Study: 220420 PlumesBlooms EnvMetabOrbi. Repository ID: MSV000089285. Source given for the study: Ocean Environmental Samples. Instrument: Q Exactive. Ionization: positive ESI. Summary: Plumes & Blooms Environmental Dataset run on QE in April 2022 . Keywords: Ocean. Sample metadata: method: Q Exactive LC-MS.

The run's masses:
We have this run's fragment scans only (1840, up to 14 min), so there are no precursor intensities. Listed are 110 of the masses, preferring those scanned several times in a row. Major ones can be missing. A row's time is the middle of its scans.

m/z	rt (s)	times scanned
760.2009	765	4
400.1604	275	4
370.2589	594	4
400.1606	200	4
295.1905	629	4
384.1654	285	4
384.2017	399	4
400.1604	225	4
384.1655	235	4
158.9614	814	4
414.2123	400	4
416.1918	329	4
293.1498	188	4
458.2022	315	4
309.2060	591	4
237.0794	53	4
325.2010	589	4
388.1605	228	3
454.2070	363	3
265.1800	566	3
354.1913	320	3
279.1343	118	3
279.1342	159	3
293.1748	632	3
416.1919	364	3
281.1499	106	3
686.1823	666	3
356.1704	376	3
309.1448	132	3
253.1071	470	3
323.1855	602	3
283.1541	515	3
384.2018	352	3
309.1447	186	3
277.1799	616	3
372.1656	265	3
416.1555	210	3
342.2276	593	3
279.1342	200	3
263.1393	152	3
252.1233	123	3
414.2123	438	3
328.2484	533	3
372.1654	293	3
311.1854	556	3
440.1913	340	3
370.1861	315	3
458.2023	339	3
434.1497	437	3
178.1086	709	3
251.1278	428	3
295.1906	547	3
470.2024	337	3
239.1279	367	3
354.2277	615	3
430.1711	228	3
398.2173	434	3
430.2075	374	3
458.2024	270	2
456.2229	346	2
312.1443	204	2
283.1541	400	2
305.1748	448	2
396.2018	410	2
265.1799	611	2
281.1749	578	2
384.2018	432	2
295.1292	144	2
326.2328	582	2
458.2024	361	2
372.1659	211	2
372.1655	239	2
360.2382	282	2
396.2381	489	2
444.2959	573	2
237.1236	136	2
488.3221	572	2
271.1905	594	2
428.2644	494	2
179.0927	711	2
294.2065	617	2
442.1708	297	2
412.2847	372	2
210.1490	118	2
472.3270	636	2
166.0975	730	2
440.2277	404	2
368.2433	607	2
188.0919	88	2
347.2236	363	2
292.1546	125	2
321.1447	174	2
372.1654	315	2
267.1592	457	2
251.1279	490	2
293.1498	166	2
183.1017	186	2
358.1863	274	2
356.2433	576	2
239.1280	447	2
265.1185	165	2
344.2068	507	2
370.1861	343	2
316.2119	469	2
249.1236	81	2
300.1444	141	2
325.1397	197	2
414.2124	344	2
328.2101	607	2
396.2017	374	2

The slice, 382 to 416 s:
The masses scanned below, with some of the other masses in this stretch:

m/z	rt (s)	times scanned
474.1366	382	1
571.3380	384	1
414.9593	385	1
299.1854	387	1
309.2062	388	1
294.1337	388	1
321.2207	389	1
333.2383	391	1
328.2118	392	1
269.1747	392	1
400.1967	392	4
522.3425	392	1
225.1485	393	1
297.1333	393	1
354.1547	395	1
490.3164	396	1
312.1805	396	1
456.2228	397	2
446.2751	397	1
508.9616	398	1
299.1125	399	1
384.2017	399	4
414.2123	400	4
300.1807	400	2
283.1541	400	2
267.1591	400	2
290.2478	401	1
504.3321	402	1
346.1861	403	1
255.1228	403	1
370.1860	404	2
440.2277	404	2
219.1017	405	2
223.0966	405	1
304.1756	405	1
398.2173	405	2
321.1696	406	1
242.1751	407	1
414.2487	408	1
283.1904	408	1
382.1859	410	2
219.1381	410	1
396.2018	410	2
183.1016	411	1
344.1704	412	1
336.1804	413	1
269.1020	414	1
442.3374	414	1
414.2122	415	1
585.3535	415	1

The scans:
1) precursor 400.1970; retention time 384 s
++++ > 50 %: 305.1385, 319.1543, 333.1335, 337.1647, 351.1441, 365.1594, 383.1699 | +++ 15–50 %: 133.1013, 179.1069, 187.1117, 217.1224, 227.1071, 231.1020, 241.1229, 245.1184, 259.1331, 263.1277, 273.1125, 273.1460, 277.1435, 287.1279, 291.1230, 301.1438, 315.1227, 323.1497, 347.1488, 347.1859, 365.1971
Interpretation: C19H30NO8+; most likely C19H26O8 as [M+NH4]+. No structure assigned. (p = 0.97).
Peak formulas, by exact mass: 383.1699 = C19H27O8+ (loss of NH3); 365.1594 = C19H25O7+ (loss of H2O + NH3); 351.1441 = C18H23O7+; 347.1488 = C19H23O6+ (loss of 2 H2O + NH3); 337.1647 = C18H25O6+ (loss of CH5NO2); 333.1335 = C18H21O6+; 323.1497 = C17H23O6+ (loss of C2H7NO2); 319.1543 = C18H23O5+; 315.1227 = C18H19O5+; 305.1385 = C17H21O5+; 301.1438 = C18H21O4+; 291.1230 = C16H19O5+; 287.1279 = C17H19O4+; 277.1435 = C16H21O4+ (loss of C3H9NO4); 273.1125 = C16H17O4+; 263.1277 = C15H19O4+ (loss of C4H11NO4); 259.1331 = C16H19O3+; 241.1229 = C16H17O2+; 217.1224 = C14H17O2+ (loss of C5H13NO6); 187.1117 = C13H15O+; 179.1069 = C11H15O2+; 133.1013 = C10H13+

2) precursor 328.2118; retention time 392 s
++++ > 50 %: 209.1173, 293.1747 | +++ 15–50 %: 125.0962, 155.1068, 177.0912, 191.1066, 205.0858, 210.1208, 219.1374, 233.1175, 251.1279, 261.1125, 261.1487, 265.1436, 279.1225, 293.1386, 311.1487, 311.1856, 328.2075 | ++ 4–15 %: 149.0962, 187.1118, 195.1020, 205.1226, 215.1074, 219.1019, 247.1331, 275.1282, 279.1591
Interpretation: C17H30NO5+; most likely C17H26O5 as [M+NH4]+. No structure assigned. (p = 0.94).
Peak formulas, by exact mass: 311.1856 = C17H27O5+ (loss of NH3); 293.1747 = C17H25O4+ (loss of H2O + NH3); 279.1591 = C16H23O4+; 265.1436 = C15H21O4+; 261.1487 = C16H21O3+; 251.1279 = C14H19O4+; 247.1331 = C15H19O3+; 233.1175 = C14H17O3+; 219.1374 = C14H19O2+; 215.1074 = C14H15O2+; 209.1173 = C12H17O3+ (loss of C5H13NO2); 195.1020 = C11H15O3+ (loss of C6H15NO2); 177.0912 = C11H13O2+; 155.1068 = C9H15O2+ (loss of C8H15NO3); 149.0962 = C10H13O+ (loss of C7H17NO4); 125.0962 = C8H13O+

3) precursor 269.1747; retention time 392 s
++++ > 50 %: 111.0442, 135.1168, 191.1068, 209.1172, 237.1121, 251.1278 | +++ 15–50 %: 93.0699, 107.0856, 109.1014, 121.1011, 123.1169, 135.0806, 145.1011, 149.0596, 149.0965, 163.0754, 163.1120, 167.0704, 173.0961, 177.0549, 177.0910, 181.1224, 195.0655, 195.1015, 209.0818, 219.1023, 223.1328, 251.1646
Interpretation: Ion formula C15H25O4+; adduct and structure open. (p = 1.00).
Peak formulas, by exact mass: 251.1646 = C15H23O3+ (loss of H2O); 223.1328 = C13H19O3+ (loss of C2H6O); 209.1172 = C12H17O3+ (loss of C3H8O); 195.1015 = C11H15O3+ (loss of C4H10O); 191.1068 = C12H15O2+; 181.1224 = C11H17O2+ (loss of C4H8O2); 173.0961 = C12H13O+; 167.0704 = C9H11O3+ (loss of C6H14O); 163.1120 = C11H15O+ (loss of C4H10O3); 149.0965 = C10H13O+ (loss of C5H12O3); 145.1011 = C11H13+; 135.1168 = C10H15+ (loss of C5H10O4); 135.0806 = C9H11O+ (loss of C6H14O3); 123.1169 = C9H15+ (loss of C6H10O4); 121.1011 = C9H13+ (loss of C6H12O4); 111.0442 = C6H7O2+ (loss of C9H18O2); 109.1014 = C8H13+ (loss of C7H12O4); 107.0856 = C8H11+ (loss of C7H14O4); 93.0699 = C7H9+ (loss of C8H16O4)

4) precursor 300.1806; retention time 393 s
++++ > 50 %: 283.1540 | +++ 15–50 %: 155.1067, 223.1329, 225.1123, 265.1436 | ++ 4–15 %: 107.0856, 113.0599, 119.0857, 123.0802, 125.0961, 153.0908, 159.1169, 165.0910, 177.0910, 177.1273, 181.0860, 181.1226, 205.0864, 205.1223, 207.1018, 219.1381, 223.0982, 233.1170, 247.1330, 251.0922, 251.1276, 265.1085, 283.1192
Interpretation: C15H26NO5+; most likely C15H22O5 as [M+NH4]+. No structure assigned. (p = 0.96).
Peak formulas, by exact mass: 283.1540 = C15H23O5+ (loss of NH3); 265.1436 = C15H21O4+ (loss of H2O + NH3); 251.1276 = C14H19O4+; 247.1330 = C15H19O3+ (loss of 2 H2O + NH3); 233.1170 = C14H17O3+; 225.1123 = C12H17O4+ (loss of C3H9NO); 223.1329 = C13H19O3+ (loss of C2H7NO2); 219.1381 = C14H19O2+; 207.1018 = C12H15O3+; 205.1223 = C13H17O2+; 205.0864 = C12H13O3+; 181.1226 = C11H17O2+ (loss of C4H9NO3); 181.0860 = C10H13O3+ (loss of C5H13NO2); 177.1273 = C12H17O+ (loss of C3H9NO4); 165.0910 = C10H13O2+ (loss of C5H13NO3); 159.1169 = C12H15+; 155.1067 = C9H15O2+ (loss of C6H11NO3); 153.0908 = C9H13O2+ (loss of C6H13NO3); 125.0961 = C8H13O+ (loss of C7H13NO4); 123.0802 = C8H11O+ (loss of C7H15NO4); 119.0857 = C9H11+ (loss of C6H15NO5); 113.0599 = C6H9O2+ (loss of C9H17NO3); 107.0856 = C8H11+ (loss of C7H15NO5)

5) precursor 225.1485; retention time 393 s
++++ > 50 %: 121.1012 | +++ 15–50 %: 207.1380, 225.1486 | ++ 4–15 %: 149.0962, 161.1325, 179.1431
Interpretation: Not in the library, but it fragments like 2-Methyl-3-methoxy-4-phenylbutyric acid (COC(Cc1ccccc1)C(C)C(=O)O) offset by +16.0313 = +CH4. So [M+H]+ of C13H20O3. Treat the relationship as a lead only.
Peak formulas, by exact mass: 225.1486 = C13H21O3+ (precursor); 207.1380 = C13H19O2+ (loss of H2O); 179.1431 = C12H19O+ (loss of CH2O2); 161.1325 = C12H17+ (loss of CH2O2 + H2O); 149.0962 = C10H13O+ (loss of C3H8O2); 121.1012 = C9H13+ (loss of C4H8O3)

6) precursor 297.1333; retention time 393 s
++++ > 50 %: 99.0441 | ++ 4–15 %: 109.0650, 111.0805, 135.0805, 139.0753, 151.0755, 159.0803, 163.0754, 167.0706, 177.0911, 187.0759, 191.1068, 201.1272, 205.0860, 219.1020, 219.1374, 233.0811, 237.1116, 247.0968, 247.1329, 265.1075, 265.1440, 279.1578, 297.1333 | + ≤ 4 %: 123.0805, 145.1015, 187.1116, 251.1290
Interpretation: C15H21O6+; most likely C15H20O6 as [M+H]+. No structure assigned. (p = 0.71).
Ranked candidates for C15H20O6 [M+H]+: dimethyl (2E,7E)-5,5-diacetylnona-2,7-dienedioate, COC(=O)C=CCC(CC=CC(=O)OC)(C(C)=O)C(C)=O, p=0.06; dimethyl 4,4-diacetyl-2,6-dimethylideneheptanedioate, C=C(CC(CC(=C)C(=O)OC)(C(C)=O)C(C)=O)C(=O)OC, p=0.05; not listed, p=0.89
Peak formulas, by exact mass: 297.1333 = C15H21O6+ (precursor); 265.1075 = C14H17O5+ (loss of CH4O); 247.0968 = C14H15O4+; 237.1116 = C13H17O4+ (loss of C2H4O2); 233.0811 = C13H13O4+; 219.1374 = C14H19O2+ (loss of CH2O4); 219.1020 = C13H15O3+ (loss of C2H6O3); 205.0860 = C12H13O3+ (loss of C3H8O3); 201.1272 = C14H17O+ (loss of CH4O5); 191.1068 = C12H15O2+ (loss of C3H6O4); 187.0759 = C12H11O2+; 177.0911 = C11H13O2+ (loss of C4H8O4); 167.0706 = C9H11O3+ (loss of C6H10O3); 163.0754 = C10H11O2+ (loss of C5H10O4); 159.0803 = C11H11O+ (loss of C4H10O5); 151.0755 = C9H11O2+ (loss of C6H10O4); 139.0753 = C8H11O2+ (loss of C7H10O4); 135.0805 = C9H11O+ (loss of C6H10O5); 111.0805 = C7H11O+ (loss of C8H10O5); 109.0650 = C7H9O+ (loss of C8H12O5); 99.0441 = C5H7O2+ (loss of C10H14O4)

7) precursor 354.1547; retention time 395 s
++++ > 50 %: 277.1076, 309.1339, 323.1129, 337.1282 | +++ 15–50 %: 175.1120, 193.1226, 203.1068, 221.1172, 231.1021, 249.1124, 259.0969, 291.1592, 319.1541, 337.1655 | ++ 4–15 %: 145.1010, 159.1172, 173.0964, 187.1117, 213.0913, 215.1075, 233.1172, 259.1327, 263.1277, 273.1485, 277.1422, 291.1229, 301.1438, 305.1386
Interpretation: C17H24NO7+; most likely C17H20O7 as [M+NH4]+. No structure assigned. (p = 0.99).
Peak formulas, by exact mass: 337.1282 = C17H21O7+ (loss of NH3); 323.1129 = C16H19O7+ (loss of CH5N); 309.1339 = C16H21O6+ (loss of CH3NO); 291.1229 = C16H19O5+ (loss of CH5NO2); 277.1076 = C15H17O5+ (loss of C2H7NO2); 263.1277 = C15H19O4+ (loss of C2H5NO3); 259.1327 = C16H19O3+ (loss of CH5NO4); 259.0969 = C15H15O4+; 249.1124 = C14H17O4+ (loss of C3H7NO3); 233.1172 = C14H17O3+ (loss of C3H7NO4); 231.1021 = C14H15O3+ (loss of C3H9NO4); 221.1172 = C13H17O3+ (loss of C4H7NO4); 215.1075 = C14H15O2+ (loss of C3H9NO5); 213.0913 = C14H13O2+; 203.1068 = C13H15O2+ (loss of C4H9NO5); 193.1226 = C12H17O2+ (loss of C5H7NO5); 187.1117 = C13H15O+ (loss of C4H9NO6); 175.1120 = C12H15O+ (loss of C5H9NO6); 173.0964 = C12H13O+ (loss of C5H11NO6); 159.1172 = C12H15+ (loss of C5H9NO7); 145.1010 = C11H13+

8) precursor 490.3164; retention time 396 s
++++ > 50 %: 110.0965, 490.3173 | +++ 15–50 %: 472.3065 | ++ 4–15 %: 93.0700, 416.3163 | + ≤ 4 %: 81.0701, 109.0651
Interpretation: Ion formula C28H44NO6+; adduct and structure open. (p = 1.00).
Peak formulas, by exact mass: 490.3173 = C28H44NO6+ (precursor); 472.3065 = C28H42NO5+ (loss of H2O); 416.3163 = C26H42NO3+ (loss of C2H2O3); 110.0965 = C7H12N+; 93.0700 = C7H9+

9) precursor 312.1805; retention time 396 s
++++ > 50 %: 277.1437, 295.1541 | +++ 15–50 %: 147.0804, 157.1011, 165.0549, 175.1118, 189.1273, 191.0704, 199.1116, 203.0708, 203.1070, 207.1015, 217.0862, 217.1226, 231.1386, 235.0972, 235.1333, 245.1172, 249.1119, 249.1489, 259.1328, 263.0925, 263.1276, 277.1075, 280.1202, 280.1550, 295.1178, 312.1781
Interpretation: C16H26NO5+; most likely C16H22O5 as [M+NH4]+. No structure assigned. (p = 0.97).
Peak formulas, by exact mass: 312.1781 = C16H26NO5+ (precursor); 295.1541 = C16H23O5+ (loss of NH3); 280.1550 = C15H22NO4+ (loss of CH4O); 277.1437 = C16H21O4+ (loss of H2O + NH3); 263.1276 = C15H19O4+; 259.1328 = C16H19O3+ (loss of 2 H2O + NH3); 249.1489 = C15H21O3+ (loss of CH5NO2); 249.1119 = C14H17O4+; 245.1172 = C15H17O3+; 235.1333 = C14H19O3+ (loss of C2H7NO2); 235.0972 = C13H15O4+; 231.1386 = C15H19O2+; 217.1226 = C14H17O2+; 217.0862 = C13H13O3+; 207.1015 = C12H15O3+ (loss of C4H11NO2); 203.1070 = C13H15O2+; 199.1116 = C14H15O+; 189.1273 = C13H17O+ (loss of C3H9NO4); 175.1118 = C12H15O+ (loss of C4H11NO4); 165.0549 = C9H9O3+ (loss of C7H17NO2); 157.1011 = C12H13+; 147.0804 = C10H11O+ (loss of C6H15NO4)

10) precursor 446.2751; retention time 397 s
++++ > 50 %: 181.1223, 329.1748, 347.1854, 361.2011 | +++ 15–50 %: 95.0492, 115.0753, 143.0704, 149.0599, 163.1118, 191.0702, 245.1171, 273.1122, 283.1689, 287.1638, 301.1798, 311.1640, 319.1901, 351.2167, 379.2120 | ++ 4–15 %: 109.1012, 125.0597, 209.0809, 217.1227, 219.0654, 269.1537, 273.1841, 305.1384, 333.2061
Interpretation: C22H40NO8+; most likely C22H36O8 as [M+NH4]+. No structure assigned. (p = 0.93).
Peak formulas, by exact mass: 379.2120 = C21H31O6+; 361.2011 = C21H29O5+; 351.2167 = C20H31O5+; 347.1854 = C20H27O5+; 333.2061 = C20H29O4+; 329.1748 = C20H25O4+; 319.1901 = C19H27O4+; 301.1798 = C19H25O3+; 283.1689 = C19H23O2+; 245.1171 = C15H17O3+; 219.0654 = C12H11O4+; 217.1227 = C14H17O2+; 209.0809 = C11H13O4+; 191.0702 = C11H11O3+; 181.1223 = C11H17O2+; 163.1118 = C11H15O+; 149.0599 = C9H9O2+; 143.0704 = C7H11O3+; 125.0597 = C7H9O2+; 115.0753 = C6H11O2+; 109.1012 = C8H13+; 95.0492 = C6H7O+

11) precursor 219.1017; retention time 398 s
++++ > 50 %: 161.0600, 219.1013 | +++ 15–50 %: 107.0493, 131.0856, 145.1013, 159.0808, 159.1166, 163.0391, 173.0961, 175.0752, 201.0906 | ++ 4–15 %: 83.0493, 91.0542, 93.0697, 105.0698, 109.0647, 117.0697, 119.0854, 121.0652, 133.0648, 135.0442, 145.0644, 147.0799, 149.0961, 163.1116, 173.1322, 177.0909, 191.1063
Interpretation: Ion formula C13H15O3+; adduct and structure open. (p = 1.00).
Peak formulas, by exact mass: 219.1013 = C13H15O3+ (precursor); 201.0906 = C13H13O2+ (loss of H2O); 191.1063 = C12H15O2+ (loss of CO); 177.0909 = C11H13O2+ (loss of C2H2O); 175.0752 = C11H11O2+ (loss of C2H4O); 173.0961 = C12H13O+ (loss of CH2O2); 163.1116 = C11H15O+ (loss of C2O2); 163.0391 = C9H7O3+ (loss of C4H8); 161.0600 = C10H9O2+ (loss of C3H6O); 159.0808 = C11H11O+ (loss of C2H4O2); 149.0961 = C10H13O+ (loss of C3H2O2); 147.0799 = C10H11O+ (loss of C3H4O2); 145.1013 = C11H13+ (loss of C2H2O3); 145.0644 = C10H9O+ (loss of C3H6O2); 135.0442 = C8H7O2+ (loss of C5H8O); 133.0648 = C9H9O+ (loss of C4H6O2); 131.0856 = C10H11+ (loss of C3H4O3); 121.0652 = C8H9O+ (loss of C5H6O2); 119.0854 = C9H11+ (loss of C4H4O3); 117.0697 = C9H9+ (loss of C4H6O3); 109.0647 = C7H9O+ (loss of C6H6O2); 107.0493 = C7H7O+ (loss of C6H8O2); 105.0698 = C8H9+ (loss of C5H6O3); 93.0697 = C7H9+ (loss of C6H6O3); 91.0542 = C7H7+ (loss of C6H8O3); 83.0493 = C5H7O+ (loss of C8H8O2)

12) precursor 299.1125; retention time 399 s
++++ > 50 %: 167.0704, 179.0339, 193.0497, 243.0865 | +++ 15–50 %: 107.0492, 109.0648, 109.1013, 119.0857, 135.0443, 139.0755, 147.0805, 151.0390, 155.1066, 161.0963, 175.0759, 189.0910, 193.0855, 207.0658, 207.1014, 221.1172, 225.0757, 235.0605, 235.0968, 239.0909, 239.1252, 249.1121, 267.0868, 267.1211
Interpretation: C14H19O7+; most likely C14H18O7 as [M+H]+. No structure assigned. (p = 0.83).
Peak formulas, by exact mass: 267.0868 = C13H15O6+ (loss of CH4O); 243.0865 = C11H15O6+ (loss of C3H4O); 239.0909 = C12H15O5+ (loss of C2H4O2); 235.0968 = C13H15O4+ (loss of CH2O2 + H2O); 235.0605 = C12H11O5+; 225.0757 = C11H13O5+ (loss of C3H6O2); 221.1172 = C13H17O3+ (loss of CH2O4); 207.1014 = C12H15O3+ (loss of C2H4O4); 207.0658 = C11H11O4+ (loss of C3H8O3); 193.0855 = C11H13O3+ (loss of C3H6O4); 193.0497 = C10H9O4+ (loss of C4H10O3); 189.0910 = C12H13O2+ (loss of C2H6O5); 179.0339 = C9H7O4+ (loss of C5H12O3); 175.0759 = C11H11O2+ (loss of C3H8O5); 167.0704 = C9H11O3+ (loss of C5H8O4); 161.0963 = C11H13O+ (loss of C3H6O6); 155.1066 = C9H15O2+ (loss of C5H4O5); 151.0390 = C8H7O3+ (loss of C6H12O4); 147.0805 = C10H11O+ (loss of C4H8O6); 139.0755 = C8H11O2+ (loss of C6H8O5); 135.0443 = C8H7O2+ (loss of C6H12O5); 119.0857 = C9H11+ (loss of C5H8O7); 109.1013 = C8H13+ (loss of C6H6O7); 109.0648 = C7H9O+ (loss of C7H10O6); 107.0492 = C7H7O+ (loss of C7H12O6)

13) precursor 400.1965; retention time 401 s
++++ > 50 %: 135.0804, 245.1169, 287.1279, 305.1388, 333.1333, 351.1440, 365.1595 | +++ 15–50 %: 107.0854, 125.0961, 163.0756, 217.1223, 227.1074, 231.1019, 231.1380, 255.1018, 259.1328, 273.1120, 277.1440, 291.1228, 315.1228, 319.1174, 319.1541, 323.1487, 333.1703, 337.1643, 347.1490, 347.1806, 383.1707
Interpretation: C19H30NO8+; most likely C19H26O8 as [M+NH4]+. No structure assigned. (p = 0.96).
Peak formulas, by exact mass: 383.1707 = C19H27O8+ (loss of NH3); 365.1595 = C19H25O7+ (loss of H2O + NH3); 351.1440 = C18H23O7+; 347.1490 = C19H23O6+ (loss of 2 H2O + NH3); 337.1643 = C18H25O6+ (loss of CH5NO2); 333.1333 = C18H21O6+; 323.1487 = C17H23O6+ (loss of C2H7NO2); 319.1541 = C18H23O5+; 319.1174 = C17H19O6+; 315.1228 = C18H19O5+; 305.1388 = C17H21O5+; 291.1228 = C16H19O5+; 287.1279 = C17H19O4+; 277.1440 = C16H21O4+ (loss of C3H9NO4); 273.1120 = C16H17O4+; 259.1328 = C16H19O3+; 255.1018 = C16H15O3+; 231.1380 = C15H19O2+ (loss of C4H11NO6); 217.1223 = C14H17O2+ (loss of C5H13NO6); 163.0756 = C10H11O2+; 135.0804 = C9H11O+; 125.0961 = C8H13O+; 107.0854 = C8H11+

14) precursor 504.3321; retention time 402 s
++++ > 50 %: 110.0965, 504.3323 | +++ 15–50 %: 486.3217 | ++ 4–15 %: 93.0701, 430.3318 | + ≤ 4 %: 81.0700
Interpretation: Ion formula C29H46NO6+; adduct and structure open. (p = 1.00).
Peak formulas, by exact mass: 504.3323 = C29H46NO6+ (precursor); 486.3217 = C29H44NO5+ (loss of H2O); 430.3318 = C27H44NO3+ (loss of C2H2O3); 110.0965 = C7H12N+; 93.0701 = C7H9+; 81.0700 = C6H9+

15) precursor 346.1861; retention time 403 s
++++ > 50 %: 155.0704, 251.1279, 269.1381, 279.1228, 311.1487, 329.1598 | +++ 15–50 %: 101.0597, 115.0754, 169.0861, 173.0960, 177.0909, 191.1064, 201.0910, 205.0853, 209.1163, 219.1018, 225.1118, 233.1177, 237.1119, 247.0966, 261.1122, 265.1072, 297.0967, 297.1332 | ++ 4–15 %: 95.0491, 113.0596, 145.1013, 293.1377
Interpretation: C16H28NO7+; most likely C16H24O7 as [M+NH4]+. No structure assigned. (p = 0.99).
Peak formulas, by exact mass: 329.1598 = C16H25O7+ (loss of NH3); 311.1487 = C16H23O6+ (loss of H2O + NH3); 297.1332 = C15H21O6+; 293.1377 = C16H21O5+ (loss of 2 H2O + NH3); 279.1228 = C15H19O5+; 269.1381 = C14H21O5+ (loss of C2H7NO2); 265.1072 = C14H17O5+; 261.1122 = C15H17O4+; 251.1279 = C14H19O4+; 247.0966 = C14H15O4+; 237.1119 = C13H17O4+; 233.1177 = C14H17O3+; 225.1118 = C12H17O4+ (loss of C4H11NO3); 219.1018 = C13H15O3+; 201.0910 = C13H13O2+; 177.0909 = C11H13O2+; 173.0960 = C12H13O+; 169.0861 = C9H13O3+ (loss of C7H15NO4); 155.0704 = C8H11O3+ (loss of C8H17NO4); 145.1013 = C11H13+; 115.0754 = C6H11O2+; 113.0596 = C6H9O2+; 101.0597 = C5H9O2+; 95.0491 = C6H7O+

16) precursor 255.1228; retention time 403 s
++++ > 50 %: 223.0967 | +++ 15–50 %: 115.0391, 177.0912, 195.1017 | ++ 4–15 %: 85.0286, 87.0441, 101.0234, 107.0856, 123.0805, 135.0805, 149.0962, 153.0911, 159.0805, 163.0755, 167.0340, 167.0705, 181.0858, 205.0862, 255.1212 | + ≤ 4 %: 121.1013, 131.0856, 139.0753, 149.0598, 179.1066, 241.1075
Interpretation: C13H19O5+; most likely C13H18O5 as [M+H]+. No structure assigned. (p = 0.91).
Peak formulas, by exact mass: 255.1212 = C13H19O5+ (precursor); 223.0967 = C12H15O4+ (loss of CH4O); 205.0862 = C12H13O3+; 195.1017 = C11H15O3+ (loss of C2H4O2); 181.0858 = C10H13O3+ (loss of C3H6O2); 177.0912 = C11H13O2+ (loss of C2H6O3); 167.0705 = C9H11O3+ (loss of C4H8O2); 167.0340 = C8H7O4+ (loss of C5H12O); 163.0755 = C10H11O2+ (loss of C3H8O3); 159.0805 = C11H11O+; 153.0911 = C9H13O2+ (loss of C4H6O3); 149.0962 = C10H13O+ (loss of C3H6O4); 135.0805 = C9H11O+ (loss of C4H8O4); 123.0805 = C8H11O+ (loss of C5H8O4); 115.0391 = C5H7O3+ (loss of C8H12O2); 107.0856 = C8H11+ (loss of C5H8O5); 101.0234 = C4H5O3+ (loss of C9H14O2); 87.0441 = C4H7O2+ (loss of C9H12O3); 85.0286 = C4H5O2+ (loss of C9H14O3)

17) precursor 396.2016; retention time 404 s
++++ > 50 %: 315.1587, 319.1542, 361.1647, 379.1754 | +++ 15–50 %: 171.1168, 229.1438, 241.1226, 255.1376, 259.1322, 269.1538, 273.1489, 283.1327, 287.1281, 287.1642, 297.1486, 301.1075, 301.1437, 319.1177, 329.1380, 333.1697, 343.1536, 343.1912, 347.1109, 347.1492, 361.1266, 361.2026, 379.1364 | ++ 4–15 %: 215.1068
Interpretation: C20H30NO7+; most likely C20H26O7 as [M+NH4]+. No structure assigned. (p = 0.97).
Peak formulas, by exact mass: 379.1754 = C20H27O7+ (loss of NH3); 361.1647 = C20H25O6+ (loss of H2O + NH3); 347.1492 = C19H23O6+; 343.1536 = C20H23O5+ (loss of 2 H2O + NH3); 333.1697 = C19H25O5+ (loss of CH5NO2); 329.1380 = C19H21O5+; 319.1542 = C18H23O5+ (loss of C2H7NO2); 319.1177 = C17H19O6+; 315.1587 = C19H23O4+; 301.1437 = C18H21O4+; 301.1075 = C17H17O5+; 297.1486 = C19H21O3+; 287.1642 = C18H23O3+ (loss of C2H7NO4); 287.1281 = C17H19O4+; 283.1327 = C18H19O3+; 273.1489 = C17H21O3+ (loss of C3H9NO4); 269.1538 = C18H21O2+; 259.1322 = C16H19O3+ (loss of C4H11NO4); 255.1376 = C17H19O2+; 229.1438 = C12H21O4+ (loss of C8H9NO3); 215.1068 = C14H15O2+ (loss of C6H15NO5); 171.1168 = C13H15+

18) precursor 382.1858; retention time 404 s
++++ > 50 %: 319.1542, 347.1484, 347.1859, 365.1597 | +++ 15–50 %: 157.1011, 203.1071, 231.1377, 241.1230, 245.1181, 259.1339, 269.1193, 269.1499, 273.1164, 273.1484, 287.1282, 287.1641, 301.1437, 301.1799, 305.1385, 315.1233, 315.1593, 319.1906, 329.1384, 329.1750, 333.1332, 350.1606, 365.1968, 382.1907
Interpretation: Ion formula C19H28NO7+; adduct and structure open. (p = 0.99).
Peak formulas, by exact mass: 382.1907 = C19H28NO7+ (precursor); 365.1597 = C19H25O7+ (loss of NH3); 350.1606 = C18H24NO6+ (loss of CH4O); 347.1484 = C19H23O6+ (loss of H2O + NH3); 333.1332 = C18H21O6+; 329.1384 = C19H21O5+ (loss of 2 H2O + NH3); 319.1542 = C18H23O5+ (loss of CH5NO2); 315.1233 = C18H19O5+; 305.1385 = C17H21O5+ (loss of C2H7NO2); 301.1437 = C18H21O4+; 287.1641 = C18H23O3+ (loss of CH5NO4); 287.1282 = C17H19O4+; 273.1484 = C17H21O3+ (loss of C2H7NO4); 259.1339 = C16H19O3+ (loss of C3H9NO4); 245.1181 = C15H17O3+ (loss of C4H11NO4); 241.1230 = C16H17O2+; 231.1377 = C15H19O2+ (loss of C4H9NO5); 203.1071 = C13H15O2+ (loss of C6H13NO5); 157.1011 = C12H13+

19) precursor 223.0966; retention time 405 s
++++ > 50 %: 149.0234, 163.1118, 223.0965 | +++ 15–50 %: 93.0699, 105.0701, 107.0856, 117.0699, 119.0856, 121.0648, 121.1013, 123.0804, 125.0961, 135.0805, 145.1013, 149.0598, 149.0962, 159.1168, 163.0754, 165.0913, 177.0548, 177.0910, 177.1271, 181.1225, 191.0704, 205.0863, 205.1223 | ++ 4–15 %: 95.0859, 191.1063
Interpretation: Ion formula C12H15O4+; adduct and structure open. (p = 1.00).
Peak formulas, by exact mass: 223.0965 = C12H15O4+ (precursor); 205.0863 = C12H13O3+ (loss of H2O); 191.0704 = C11H11O3+ (loss of CH4O); 177.0910 = C11H13O2+ (loss of CH2O2); 177.0548 = C10H9O3+ (loss of C2H6O); 165.0913 = C10H13O2+ (loss of C2H2O2); 163.0754 = C10H11O2+ (loss of C2H4O2); 149.0962 = C10H13O+ (loss of C2H2O3); 149.0598 = C9H9O2+ (loss of C3H6O2); 149.0234 = C8H5O3+ (loss of C4H10O); 145.1013 = C11H13+ (loss of CH2O4); 135.0805 = C9H11O+ (loss of C3H4O3); 125.0961 = C8H13O+ (loss of C4H2O3); 123.0804 = C8H11O+ (loss of C4H4O3); 121.1013 = C9H13+ (loss of C3H2O4); 121.0648 = C8H9O+ (loss of C4H6O3); 119.0856 = C9H11+ (loss of C3H4O4); 117.0699 = C9H9+ (loss of C3H6O4); 107.0856 = C8H11+ (loss of C4H4O4); 105.0701 = C8H9+ (loss of C4H6O4); 95.0859 = C7H11+ (loss of C5H4O4); 93.0699 = C7H9+ (loss of C5H6O4)

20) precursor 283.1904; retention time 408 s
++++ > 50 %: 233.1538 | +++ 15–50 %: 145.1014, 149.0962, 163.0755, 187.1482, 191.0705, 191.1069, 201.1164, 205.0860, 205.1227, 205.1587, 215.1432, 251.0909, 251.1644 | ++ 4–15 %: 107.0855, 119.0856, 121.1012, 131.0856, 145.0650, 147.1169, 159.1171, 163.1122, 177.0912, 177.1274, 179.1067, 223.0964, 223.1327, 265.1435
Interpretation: Best ion formula, uncertain: C16H27O4+. (p = 0.81).
Peak formulas, by exact mass: 251.1644 = C15H23O3+ (loss of CH4O); 233.1538 = C15H21O2+; 223.1327 = C13H19O3+ (loss of C3H8O); 215.1432 = C15H19O+; 205.1587 = C14H21O+ (loss of C2H6O3); 205.1227 = C13H17O2+; 187.1482 = C14H19+; 179.1067 = C11H15O2+ (loss of C5H12O2); 177.1274 = C12H17O+ (loss of C4H10O3); 163.1122 = C11H15O+ (loss of C5H12O3); 149.0962 = C10H13O+ (loss of C6H14O3); 147.1169 = C11H15+ (loss of C5H12O4); 145.1014 = C11H13+; 145.0650 = C10H9O+; 131.0856 = C10H11+; 121.1012 = C9H13+ (loss of C7H14O4); 119.0856 = C9H11+ (loss of C7H16O4); 107.0855 = C8H11+ (loss of C8H16O4)

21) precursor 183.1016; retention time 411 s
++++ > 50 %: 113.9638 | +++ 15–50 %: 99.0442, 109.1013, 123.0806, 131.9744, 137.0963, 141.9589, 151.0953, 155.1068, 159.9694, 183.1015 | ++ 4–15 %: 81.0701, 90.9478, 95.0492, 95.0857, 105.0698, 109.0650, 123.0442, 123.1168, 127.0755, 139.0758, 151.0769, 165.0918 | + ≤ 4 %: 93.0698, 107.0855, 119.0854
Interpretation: C10H15O3+; most likely C10H14O3 as [M+H]+. No structure assigned. Some main peaks are unassigned, so the spectrum may be mixed.

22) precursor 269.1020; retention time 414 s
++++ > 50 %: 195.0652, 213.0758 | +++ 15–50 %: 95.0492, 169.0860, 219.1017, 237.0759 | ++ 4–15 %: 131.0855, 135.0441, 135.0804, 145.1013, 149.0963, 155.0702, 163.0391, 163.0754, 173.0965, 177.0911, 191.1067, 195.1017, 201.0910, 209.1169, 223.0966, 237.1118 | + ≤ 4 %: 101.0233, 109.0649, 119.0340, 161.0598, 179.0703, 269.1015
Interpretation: C13H17O6+; most likely C13H16O6 as [M+H]+. No structure assigned. (p = 0.92).
Ranked candidates for C13H16O6 [M+H]+: methyl 3-oxo-3-(2,4,6-trimethoxyphenyl)propanoate, COC(=O)CC(=O)c1c(OC)cc(OC)cc1OC, p=0.06; methyl 3-oxo-3-(3,4,5-trimethoxyphenyl)propanoate, COC(=O)CC(=O)c1cc(OC)c(OC)c(OC)c1, p=0.04; dimethyl 3-oxo-2-(4-oxocyclohex-2-en-1-yl)pentanedioate, COC(=O)CC(=O)C(C(=O)OC)C1C=CC(=O)CC1, p=0.03; not listed, p=0.87
Peak formulas, by exact mass: 269.1015 = C13H17O6+ (precursor); 237.0759 = C12H13O5+ (loss of CH4O); 223.0966 = C12H15O4+ (loss of CH2O2); 213.0758 = C10H13O5+ (loss of C3H4O); 195.1017 = C11H15O3+ (loss of C2H2O3); 195.0652 = C10H11O4+ (loss of C3H6O2); 191.1067 = C12H15O2+ (loss of CH2O4); 177.0911 = C11H13O2+ (loss of C2H4O4); 173.0965 = C12H13O+ (loss of CH4O5); 169.0860 = C9H13O3+ (loss of C4H4O3); 163.0754 = C10H11O2+ (loss of C3H6O4); 163.0391 = C9H7O3+ (loss of C4H10O3); 155.0702 = C8H11O3+ (loss of C5H6O3); 149.0963 = C10H13O+ (loss of C3H4O5); 145.1013 = C11H13+ (loss of C2H4O6); 135.0804 = C9H11O+ (loss of C4H6O5); 135.0441 = C8H7O2+ (loss of C5H10O4); 131.0855 = C10H11+ (loss of C3H6O6); 95.0492 = C6H7O+ (loss of C7H10O5)

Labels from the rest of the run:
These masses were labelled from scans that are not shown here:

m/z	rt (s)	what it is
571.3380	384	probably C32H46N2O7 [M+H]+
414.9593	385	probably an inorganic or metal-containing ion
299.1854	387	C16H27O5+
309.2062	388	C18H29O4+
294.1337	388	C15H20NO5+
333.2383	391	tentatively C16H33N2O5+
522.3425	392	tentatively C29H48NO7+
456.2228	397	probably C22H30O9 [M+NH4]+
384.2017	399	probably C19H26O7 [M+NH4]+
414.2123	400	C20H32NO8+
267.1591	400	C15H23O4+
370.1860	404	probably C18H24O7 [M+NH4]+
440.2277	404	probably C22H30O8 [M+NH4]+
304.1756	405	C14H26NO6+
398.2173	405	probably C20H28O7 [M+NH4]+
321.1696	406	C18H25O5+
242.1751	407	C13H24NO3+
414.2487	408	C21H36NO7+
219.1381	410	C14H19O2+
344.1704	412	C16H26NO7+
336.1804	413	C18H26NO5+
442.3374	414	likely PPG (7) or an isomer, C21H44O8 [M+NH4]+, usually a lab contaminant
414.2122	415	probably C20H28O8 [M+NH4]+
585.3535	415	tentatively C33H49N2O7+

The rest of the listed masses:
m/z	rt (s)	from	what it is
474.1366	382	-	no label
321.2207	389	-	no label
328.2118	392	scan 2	probably C17H26O5 [M+NH4]+
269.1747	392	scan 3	C15H25O4+
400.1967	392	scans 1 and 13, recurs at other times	probably C19H26O8 [M+NH4]+ (perhaps background, or a peak's tail)
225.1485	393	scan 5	probably C13H20O3 [M+H]+
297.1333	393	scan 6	probably C15H20O6 [M+H]+
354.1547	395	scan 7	probably C17H20O7 [M+NH4]+
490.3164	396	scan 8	C28H44NO6+
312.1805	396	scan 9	probably C16H22O5 [M+NH4]+
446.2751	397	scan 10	probably C22H36O8 [M+NH4]+
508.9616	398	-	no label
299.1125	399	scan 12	probably C14H18O7 [M+H]+
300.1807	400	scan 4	probably C15H22O5 [M+NH4]+
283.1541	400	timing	probably [M+H]+ of the molecule that gives 300.1807 (C15H22O5)
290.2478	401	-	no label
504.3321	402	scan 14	C29H46NO6+
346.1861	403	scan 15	probably C16H24O7 [M+NH4]+
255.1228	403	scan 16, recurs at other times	probably C13H18O5 [M+H]+ (perhaps background, or a peak's tail)
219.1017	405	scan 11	C13H15O3+
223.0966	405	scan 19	C12H15O4+
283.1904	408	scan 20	tentatively C16H27O4+
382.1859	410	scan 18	C19H28NO7+
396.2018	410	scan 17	probably C20H26O7 [M+NH4]+
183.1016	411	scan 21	probably C10H14O3 [M+H]+ (the spectrum may be mixed)
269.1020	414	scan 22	probably C13H16O6 [M+H]+

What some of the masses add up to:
- At 400 s, 2 masses probably come from one molecule, C15H22O5: 300.1807 [M+NH4]+ and 283.1541 [M+H]+.